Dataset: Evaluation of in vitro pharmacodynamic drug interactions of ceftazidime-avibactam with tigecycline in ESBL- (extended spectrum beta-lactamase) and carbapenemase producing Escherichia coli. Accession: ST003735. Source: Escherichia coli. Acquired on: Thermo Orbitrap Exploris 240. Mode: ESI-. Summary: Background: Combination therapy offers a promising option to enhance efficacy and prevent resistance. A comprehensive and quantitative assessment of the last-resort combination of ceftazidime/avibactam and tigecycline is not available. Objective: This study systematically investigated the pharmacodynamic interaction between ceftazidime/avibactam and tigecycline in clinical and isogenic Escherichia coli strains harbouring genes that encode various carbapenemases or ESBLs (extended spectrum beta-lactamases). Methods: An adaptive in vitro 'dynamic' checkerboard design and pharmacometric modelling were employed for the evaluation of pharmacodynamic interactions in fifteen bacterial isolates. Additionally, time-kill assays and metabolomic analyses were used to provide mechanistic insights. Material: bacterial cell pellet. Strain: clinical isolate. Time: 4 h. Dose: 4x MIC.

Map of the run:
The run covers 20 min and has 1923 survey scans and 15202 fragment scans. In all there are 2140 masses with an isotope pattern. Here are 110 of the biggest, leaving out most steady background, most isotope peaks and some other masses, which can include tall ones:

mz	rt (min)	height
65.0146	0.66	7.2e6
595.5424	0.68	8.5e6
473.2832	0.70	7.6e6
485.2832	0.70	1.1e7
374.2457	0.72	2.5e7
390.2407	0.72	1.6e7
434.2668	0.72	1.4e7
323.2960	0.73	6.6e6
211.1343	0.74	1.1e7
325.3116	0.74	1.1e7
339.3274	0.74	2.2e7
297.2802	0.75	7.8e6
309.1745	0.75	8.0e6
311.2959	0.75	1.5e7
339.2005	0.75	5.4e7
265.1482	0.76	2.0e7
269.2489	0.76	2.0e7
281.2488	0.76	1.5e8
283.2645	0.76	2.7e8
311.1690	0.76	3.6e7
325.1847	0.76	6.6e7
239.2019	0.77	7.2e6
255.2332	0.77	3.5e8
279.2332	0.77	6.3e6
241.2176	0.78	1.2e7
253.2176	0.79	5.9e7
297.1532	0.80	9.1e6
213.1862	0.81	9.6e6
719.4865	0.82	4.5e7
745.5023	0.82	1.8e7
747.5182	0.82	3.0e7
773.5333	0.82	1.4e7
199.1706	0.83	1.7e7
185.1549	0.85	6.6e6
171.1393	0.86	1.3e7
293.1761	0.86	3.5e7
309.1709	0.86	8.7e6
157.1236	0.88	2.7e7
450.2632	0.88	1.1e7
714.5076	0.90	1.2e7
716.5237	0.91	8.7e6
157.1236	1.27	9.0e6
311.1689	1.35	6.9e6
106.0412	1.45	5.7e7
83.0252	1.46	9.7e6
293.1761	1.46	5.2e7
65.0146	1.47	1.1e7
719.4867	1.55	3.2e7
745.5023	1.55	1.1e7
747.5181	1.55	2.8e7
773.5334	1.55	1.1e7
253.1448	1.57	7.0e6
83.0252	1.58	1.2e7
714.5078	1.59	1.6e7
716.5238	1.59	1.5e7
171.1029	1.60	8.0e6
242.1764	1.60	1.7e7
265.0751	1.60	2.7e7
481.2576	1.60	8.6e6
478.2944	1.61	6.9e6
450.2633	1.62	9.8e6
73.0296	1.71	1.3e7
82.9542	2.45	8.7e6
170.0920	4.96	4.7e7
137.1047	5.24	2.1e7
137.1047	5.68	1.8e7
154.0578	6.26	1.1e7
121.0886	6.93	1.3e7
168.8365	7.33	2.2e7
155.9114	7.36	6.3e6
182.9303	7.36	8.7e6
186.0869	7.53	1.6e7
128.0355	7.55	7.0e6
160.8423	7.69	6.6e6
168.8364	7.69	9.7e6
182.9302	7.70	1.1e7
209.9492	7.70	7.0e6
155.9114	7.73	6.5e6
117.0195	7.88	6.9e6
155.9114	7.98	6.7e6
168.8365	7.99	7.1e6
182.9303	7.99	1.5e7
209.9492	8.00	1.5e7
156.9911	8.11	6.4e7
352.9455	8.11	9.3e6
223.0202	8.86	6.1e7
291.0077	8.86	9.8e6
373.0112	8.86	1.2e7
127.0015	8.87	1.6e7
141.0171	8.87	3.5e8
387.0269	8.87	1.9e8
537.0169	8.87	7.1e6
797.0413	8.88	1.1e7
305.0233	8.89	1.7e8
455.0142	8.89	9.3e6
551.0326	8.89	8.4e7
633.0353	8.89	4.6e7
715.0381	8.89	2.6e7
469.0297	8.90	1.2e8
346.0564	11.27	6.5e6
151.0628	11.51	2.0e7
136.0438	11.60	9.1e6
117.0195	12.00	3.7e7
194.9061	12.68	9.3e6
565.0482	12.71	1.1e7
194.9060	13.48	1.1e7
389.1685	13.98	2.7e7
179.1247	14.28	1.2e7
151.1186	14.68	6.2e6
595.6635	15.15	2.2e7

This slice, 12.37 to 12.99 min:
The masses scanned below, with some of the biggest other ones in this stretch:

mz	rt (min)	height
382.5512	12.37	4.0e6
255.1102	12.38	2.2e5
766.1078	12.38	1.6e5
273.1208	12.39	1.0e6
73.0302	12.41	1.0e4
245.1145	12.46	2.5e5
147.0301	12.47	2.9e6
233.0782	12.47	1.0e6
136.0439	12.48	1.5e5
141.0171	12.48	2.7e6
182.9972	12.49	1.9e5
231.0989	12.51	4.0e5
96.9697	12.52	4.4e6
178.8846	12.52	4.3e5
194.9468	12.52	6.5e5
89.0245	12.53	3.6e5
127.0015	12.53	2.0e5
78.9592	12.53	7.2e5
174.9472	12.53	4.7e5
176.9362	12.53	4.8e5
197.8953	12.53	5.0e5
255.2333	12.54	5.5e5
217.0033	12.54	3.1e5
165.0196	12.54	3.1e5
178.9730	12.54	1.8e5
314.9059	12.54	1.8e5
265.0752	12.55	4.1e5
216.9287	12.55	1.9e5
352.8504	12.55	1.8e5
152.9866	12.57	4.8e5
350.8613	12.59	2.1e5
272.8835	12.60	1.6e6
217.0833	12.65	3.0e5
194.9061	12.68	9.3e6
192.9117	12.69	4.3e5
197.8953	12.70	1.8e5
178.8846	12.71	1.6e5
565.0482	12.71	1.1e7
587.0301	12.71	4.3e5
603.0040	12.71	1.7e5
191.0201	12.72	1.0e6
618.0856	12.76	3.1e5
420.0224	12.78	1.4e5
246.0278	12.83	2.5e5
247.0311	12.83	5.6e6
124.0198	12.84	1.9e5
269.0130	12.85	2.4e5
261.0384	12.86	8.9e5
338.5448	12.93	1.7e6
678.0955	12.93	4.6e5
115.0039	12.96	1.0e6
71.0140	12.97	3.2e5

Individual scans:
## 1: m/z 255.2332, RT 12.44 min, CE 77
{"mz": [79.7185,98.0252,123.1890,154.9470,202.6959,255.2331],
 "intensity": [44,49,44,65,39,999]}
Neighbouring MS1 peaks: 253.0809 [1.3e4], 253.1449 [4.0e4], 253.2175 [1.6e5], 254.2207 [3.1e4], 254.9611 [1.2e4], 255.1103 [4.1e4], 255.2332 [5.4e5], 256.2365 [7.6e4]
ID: The ion is C16H31O2-. This scan alone may not settle the call.

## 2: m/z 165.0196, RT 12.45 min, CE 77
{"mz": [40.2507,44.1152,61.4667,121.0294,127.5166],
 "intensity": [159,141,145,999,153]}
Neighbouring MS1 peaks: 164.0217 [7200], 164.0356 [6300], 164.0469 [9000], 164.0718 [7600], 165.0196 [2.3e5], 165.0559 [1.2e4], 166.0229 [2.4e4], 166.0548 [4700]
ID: Ion C8H5O4-, likely [M-H]- of C8H6O4; structure open. This scan alone may not settle the call. Estimated probability 0.90.
Peak assignments: 121.0294 C7H5O2- (CO2 lost)

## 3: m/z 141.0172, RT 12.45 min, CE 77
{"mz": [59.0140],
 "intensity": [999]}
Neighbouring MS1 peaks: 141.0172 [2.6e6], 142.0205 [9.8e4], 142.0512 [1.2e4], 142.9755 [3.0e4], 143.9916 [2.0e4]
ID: Best ion formula, uncertain: C4H6NaO4-. This ion alone may not settle the call. Estimated probability 0.82.
Peak assignments: 59.0140 C2H3O2- (C2H3NaO2 lost)

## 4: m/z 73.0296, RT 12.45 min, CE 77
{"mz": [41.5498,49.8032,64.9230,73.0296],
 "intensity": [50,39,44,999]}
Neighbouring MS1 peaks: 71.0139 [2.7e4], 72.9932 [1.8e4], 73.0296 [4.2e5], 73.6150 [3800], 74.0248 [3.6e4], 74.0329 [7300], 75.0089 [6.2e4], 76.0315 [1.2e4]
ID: The ion is C3H5O2-. This scan alone may not settle the call.

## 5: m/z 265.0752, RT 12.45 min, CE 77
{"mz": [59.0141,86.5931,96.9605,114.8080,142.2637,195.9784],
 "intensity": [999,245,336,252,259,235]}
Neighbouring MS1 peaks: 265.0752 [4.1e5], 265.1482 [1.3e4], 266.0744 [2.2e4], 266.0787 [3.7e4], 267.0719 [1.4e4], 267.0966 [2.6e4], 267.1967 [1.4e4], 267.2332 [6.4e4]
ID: Ion C10H17O6S-, likely [M-H]- of C10H18O6S; structure open. Estimated probability 0.74.
Peak assignments: 59.0141 C2H3O2-; 96.9605 HO4S-

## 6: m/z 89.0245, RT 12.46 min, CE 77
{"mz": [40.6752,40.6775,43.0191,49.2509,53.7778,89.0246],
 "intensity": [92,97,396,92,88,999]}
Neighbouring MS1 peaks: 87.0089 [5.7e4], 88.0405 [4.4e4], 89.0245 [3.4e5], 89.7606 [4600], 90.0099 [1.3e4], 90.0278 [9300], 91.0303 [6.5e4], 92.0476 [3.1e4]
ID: The ion is C3H5O3-. This scan alone may not settle the call. Estimated probability 0.98.
Peak assignments: 43.0191 C2H3O- (CH2O2 lost); 89.0246 C3H5O3- precursor

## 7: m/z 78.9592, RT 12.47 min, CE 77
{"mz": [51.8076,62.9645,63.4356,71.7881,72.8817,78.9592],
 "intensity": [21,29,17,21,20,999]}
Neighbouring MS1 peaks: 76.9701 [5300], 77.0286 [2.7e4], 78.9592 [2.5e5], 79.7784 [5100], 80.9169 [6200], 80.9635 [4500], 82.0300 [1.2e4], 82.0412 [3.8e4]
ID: Best ion formula, uncertain: CClO2-. This scan alone may not settle the call.

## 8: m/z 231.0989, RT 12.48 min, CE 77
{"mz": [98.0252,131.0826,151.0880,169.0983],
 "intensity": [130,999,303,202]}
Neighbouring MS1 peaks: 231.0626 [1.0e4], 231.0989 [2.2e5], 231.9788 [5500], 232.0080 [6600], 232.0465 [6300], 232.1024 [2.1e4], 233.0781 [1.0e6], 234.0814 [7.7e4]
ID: Tentatively N2-Succinyl-ornithine, NCCCC(NC(=O)CCC(=O)O)C(=O)O (C9H16N2O5, [M-H]-). Estimated probability 0.60. Class: Carboxylic acids and derivatives.
Peak assignments: 98.0252 C4H4NO2-; 131.0826 C5H11N2O2-; 151.0880 C8H11N2O- (CH4O4 lost); 169.0983 C8H13N2O2- (CH2O3 lost)
Candidates for C9H16N2O5 [M-H]-, with the chance of each: 60% N2-Succinyl-ornithine, NCCCC(NC(=O)CCC(=O)O)C(=O)O; 40% not listed

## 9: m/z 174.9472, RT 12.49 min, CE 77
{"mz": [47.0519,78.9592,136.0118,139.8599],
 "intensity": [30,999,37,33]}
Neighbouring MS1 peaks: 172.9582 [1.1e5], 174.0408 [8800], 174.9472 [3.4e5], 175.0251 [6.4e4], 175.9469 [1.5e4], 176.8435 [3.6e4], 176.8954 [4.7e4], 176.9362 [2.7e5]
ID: Best ion formula, uncertain: CH4O6PS-. Estimated probability 0.52.
Peak assignments: 78.9592 O3P- (CH4O3S lost)

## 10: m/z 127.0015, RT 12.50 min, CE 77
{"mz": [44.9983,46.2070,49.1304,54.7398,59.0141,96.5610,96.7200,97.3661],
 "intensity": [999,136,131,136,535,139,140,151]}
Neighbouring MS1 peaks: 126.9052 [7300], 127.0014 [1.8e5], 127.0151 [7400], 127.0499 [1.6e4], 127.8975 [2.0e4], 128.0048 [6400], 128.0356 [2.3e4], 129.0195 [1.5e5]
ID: Probably not a sample metabolite as such: salt cluster ion, C3H4O4Na-. Estimated probability 0.97.

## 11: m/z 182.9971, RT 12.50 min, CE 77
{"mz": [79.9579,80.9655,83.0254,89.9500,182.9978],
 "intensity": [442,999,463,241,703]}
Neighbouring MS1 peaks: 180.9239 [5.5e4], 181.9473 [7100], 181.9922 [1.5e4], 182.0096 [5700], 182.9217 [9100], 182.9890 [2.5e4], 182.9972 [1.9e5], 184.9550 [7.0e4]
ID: Best ion formula, uncertain: C4H7O6S-. Estimated probability 0.60.
Peak assignments: 80.9655 HO3S-; 182.9978 C4H7O6S- precursor

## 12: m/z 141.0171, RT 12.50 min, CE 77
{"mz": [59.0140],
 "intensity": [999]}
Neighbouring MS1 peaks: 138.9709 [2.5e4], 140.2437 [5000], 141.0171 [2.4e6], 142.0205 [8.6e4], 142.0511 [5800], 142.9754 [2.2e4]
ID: Best ion formula, uncertain: C4H6NaO4-. This ion alone may not settle the call. Estimated probability 0.88.
Peak assignments: 59.0140 C2H3O2- (C2H3NaO2 lost)

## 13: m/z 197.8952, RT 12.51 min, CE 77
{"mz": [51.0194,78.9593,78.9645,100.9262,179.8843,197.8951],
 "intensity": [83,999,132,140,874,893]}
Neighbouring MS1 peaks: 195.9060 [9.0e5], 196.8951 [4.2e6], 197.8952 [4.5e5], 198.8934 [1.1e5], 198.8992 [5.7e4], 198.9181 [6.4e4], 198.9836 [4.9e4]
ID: Reads as inorganic or metal-containing ion. Estimated probability 0.80.

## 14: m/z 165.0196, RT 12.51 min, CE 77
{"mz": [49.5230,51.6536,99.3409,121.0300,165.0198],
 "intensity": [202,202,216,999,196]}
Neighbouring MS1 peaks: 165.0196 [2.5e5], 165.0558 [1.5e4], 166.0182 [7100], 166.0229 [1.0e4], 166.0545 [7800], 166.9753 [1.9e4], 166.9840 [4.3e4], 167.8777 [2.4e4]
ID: Ion C8H5O4-, likely [M-H]- of C8H6O4; structure open. This scan alone may not settle the call. Estimated probability 0.90.
Peak assignments: 121.0300 C7H5O2- (CO2 lost); 165.0198 C8H5O4- precursor
Candidates for C8H6O4 [M-H]-, with the chance of each: 13% Piperonylic Acid, O=C(O)c1ccc2c(c1)OCO2; 7% Terephthalic acid, O=C(O)c1ccc(C(=O)O)cc1; 80% not listed

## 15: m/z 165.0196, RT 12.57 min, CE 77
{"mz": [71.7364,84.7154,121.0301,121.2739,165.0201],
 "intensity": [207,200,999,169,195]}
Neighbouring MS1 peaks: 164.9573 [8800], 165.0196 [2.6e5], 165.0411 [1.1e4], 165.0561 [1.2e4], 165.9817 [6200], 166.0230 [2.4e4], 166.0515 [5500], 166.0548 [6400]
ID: Ion C8H5O4-, likely [M-H]- of C8H6O4; structure open. This scan alone may not settle the call. Estimated probability 0.90.
Peak assignments: 121.0301 C7H5O2- (CO2 lost); 165.0201 C8H5O4- precursor
Candidates for C8H6O4 [M-H]-, with the chance of each: 13% Piperonylic Acid, O=C(O)c1ccc2c(c1)OCO2; 7% Terephthalic acid, O=C(O)c1ccc(C(=O)O)cc1; 80% not listed

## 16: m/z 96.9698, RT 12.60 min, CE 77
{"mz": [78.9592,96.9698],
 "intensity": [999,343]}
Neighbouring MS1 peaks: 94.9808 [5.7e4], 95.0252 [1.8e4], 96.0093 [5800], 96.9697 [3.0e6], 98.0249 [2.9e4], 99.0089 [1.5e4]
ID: The ion is CH2ClO3-. This scan alone may not settle the call. Estimated probability 0.91.
Peak assignments: 78.9592 CClO2- (H2O lost); 96.9698 CH2ClO3- precursor
Candidates for CH3ClO3 [M-H]-, with the chance of each: 30% chloromethanetriol, OC(O)(O)Cl; 4% chloro(trioxidanyl)methane, OOOCCl; 66% not listed

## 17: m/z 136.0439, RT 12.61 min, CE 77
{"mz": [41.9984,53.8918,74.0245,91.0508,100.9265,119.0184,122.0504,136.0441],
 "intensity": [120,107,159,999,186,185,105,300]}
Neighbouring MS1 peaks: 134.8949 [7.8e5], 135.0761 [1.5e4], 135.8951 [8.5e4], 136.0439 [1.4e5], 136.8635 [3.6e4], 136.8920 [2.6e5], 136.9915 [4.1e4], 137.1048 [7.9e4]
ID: Best ion formula, uncertain: C4H10NO2S-.

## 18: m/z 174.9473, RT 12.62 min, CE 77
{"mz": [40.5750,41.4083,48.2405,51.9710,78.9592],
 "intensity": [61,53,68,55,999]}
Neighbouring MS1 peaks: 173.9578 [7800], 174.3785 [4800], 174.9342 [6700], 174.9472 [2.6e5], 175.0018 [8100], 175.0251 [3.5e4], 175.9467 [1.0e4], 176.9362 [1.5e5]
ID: Best ion formula, uncertain: CH4O6PS-. This scan alone may not settle the call. Estimated probability 0.70.
Peak assignments: 78.9592 O3P- (CH4O3S lost)

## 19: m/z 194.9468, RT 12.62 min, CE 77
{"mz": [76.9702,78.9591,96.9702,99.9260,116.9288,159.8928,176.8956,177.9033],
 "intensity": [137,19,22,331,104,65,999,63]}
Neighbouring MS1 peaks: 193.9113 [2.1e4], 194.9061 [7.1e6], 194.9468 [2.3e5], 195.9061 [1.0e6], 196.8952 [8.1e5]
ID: Reads as inorganic or metal-containing ion. Estimated probability 0.80. The spectrum may be mixed.

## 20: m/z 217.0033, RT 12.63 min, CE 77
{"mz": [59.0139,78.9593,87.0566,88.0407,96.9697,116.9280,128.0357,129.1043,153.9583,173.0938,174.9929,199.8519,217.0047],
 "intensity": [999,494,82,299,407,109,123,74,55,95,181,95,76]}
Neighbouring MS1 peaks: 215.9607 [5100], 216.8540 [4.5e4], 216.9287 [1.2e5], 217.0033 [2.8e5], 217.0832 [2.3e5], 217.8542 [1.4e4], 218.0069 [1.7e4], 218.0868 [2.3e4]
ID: Reads as inorganic or metal-containing ion. This scan alone may not settle the call. Estimated probability 0.78. The spectrum may be mixed.

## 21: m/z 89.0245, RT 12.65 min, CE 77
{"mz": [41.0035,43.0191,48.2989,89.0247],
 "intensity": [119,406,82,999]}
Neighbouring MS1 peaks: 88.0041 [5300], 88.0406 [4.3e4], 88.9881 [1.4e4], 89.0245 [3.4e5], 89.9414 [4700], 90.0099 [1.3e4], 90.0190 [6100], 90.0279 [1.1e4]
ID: The ion is C3H5O3-. Estimated probability 1.00.
Peak assignments: 41.0035 C2HO- (CH4O2 lost); 43.0191 C2H3O- (CH2O2 lost); 89.0247 C3H5O3- precursor

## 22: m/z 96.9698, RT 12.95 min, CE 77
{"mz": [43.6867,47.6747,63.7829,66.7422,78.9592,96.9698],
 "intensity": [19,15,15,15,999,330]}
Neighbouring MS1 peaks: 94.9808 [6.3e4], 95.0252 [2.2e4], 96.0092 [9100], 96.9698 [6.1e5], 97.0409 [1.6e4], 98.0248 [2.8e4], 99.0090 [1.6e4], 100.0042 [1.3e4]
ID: The ion is CH2ClO3-. This scan alone may not settle the call. Estimated probability 0.92.
Peak assignments: 78.9592 CClO2- (H2O lost); 96.9698 CH2ClO3- precursor
Candidates for CH3ClO3 [M-H]-, with the chance of each: 22% chloromethanetriol, OC(O)(O)Cl; 78% not listed

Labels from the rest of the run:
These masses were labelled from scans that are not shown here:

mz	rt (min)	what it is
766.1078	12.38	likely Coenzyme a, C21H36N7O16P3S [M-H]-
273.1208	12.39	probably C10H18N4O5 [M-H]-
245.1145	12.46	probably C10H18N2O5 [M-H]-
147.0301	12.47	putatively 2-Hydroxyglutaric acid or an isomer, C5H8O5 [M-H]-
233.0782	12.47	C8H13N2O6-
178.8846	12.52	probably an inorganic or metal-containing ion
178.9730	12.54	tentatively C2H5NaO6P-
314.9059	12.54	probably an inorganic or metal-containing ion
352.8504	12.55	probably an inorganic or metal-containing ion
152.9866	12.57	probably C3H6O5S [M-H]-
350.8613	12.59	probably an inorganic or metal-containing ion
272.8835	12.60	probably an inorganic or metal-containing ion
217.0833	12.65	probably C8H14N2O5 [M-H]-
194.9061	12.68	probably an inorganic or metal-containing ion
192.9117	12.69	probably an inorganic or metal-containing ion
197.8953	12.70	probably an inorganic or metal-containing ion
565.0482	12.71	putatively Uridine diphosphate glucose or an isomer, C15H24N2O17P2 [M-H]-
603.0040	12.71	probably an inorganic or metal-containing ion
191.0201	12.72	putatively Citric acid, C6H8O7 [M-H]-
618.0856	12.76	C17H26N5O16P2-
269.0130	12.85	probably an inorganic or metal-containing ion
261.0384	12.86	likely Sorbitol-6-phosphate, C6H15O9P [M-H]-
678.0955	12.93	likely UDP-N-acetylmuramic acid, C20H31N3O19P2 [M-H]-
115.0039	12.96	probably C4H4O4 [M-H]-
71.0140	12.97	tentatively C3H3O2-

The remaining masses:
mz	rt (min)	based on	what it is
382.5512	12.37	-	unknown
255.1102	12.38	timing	probably [M-H-H2O]- of the molecule that gives 273.1208 (C10H18N4O5)
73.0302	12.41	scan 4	probably C3H5O2-
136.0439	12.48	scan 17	tentatively C4H10NO2S-
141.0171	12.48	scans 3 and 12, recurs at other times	tentatively C4H6NaO4- (perhaps background, or a peak's tail)
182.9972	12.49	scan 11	tentatively C4H7O6S-
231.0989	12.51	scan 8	tentatively N2-Succinyl-ornithine, C9H16N2O5 [M-H]-
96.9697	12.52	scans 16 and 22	probably CH2ClO3-
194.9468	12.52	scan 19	probably an inorganic or metal-containing ion
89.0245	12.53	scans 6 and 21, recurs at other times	probably C3H5O3- (perhaps background, or a peak's tail)
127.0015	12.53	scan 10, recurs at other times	probably a salt cluster ion (perhaps background, or a peak's tail)
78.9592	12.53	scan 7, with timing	CClO2-, probably an in-source fragment of the molecule that gives 96.9697 (CH2ClO3-)
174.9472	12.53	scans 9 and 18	tentatively CH4O6PS-
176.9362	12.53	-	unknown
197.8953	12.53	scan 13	probably an inorganic or metal-containing ion
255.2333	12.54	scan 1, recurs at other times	probably C16H31O2- (perhaps background, or a peak's tail)
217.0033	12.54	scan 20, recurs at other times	probably an inorganic or metal-containing ion (perhaps background, or a peak's tail)
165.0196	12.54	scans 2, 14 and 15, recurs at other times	probably C8H6O4 [M-H]- (perhaps background, or a peak's tail)
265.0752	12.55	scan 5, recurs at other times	probably C10H18O6S [M-H]- (perhaps background, or a peak's tail)
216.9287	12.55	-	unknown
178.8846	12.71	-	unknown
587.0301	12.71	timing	probably [M+Na-2H]- of the molecule that gives 565.0482 (putatively Uridine diphosphate glucose or an isomer)
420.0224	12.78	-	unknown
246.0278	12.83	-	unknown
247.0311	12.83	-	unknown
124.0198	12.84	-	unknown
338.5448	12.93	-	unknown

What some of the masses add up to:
- At 12.39 min, 2 masses probably come from one molecule, C10H18N4O5: 273.1208 [M-H]- and 255.1102 [M-H-H2O]-.
- At 12.71 min, 2 masses probably come from one molecule, putatively Uridine diphosphate glucose or an isomer (C15H24N2O17P2): 565.0482 [M-H]- and 587.0301 [M+Na-2H]-.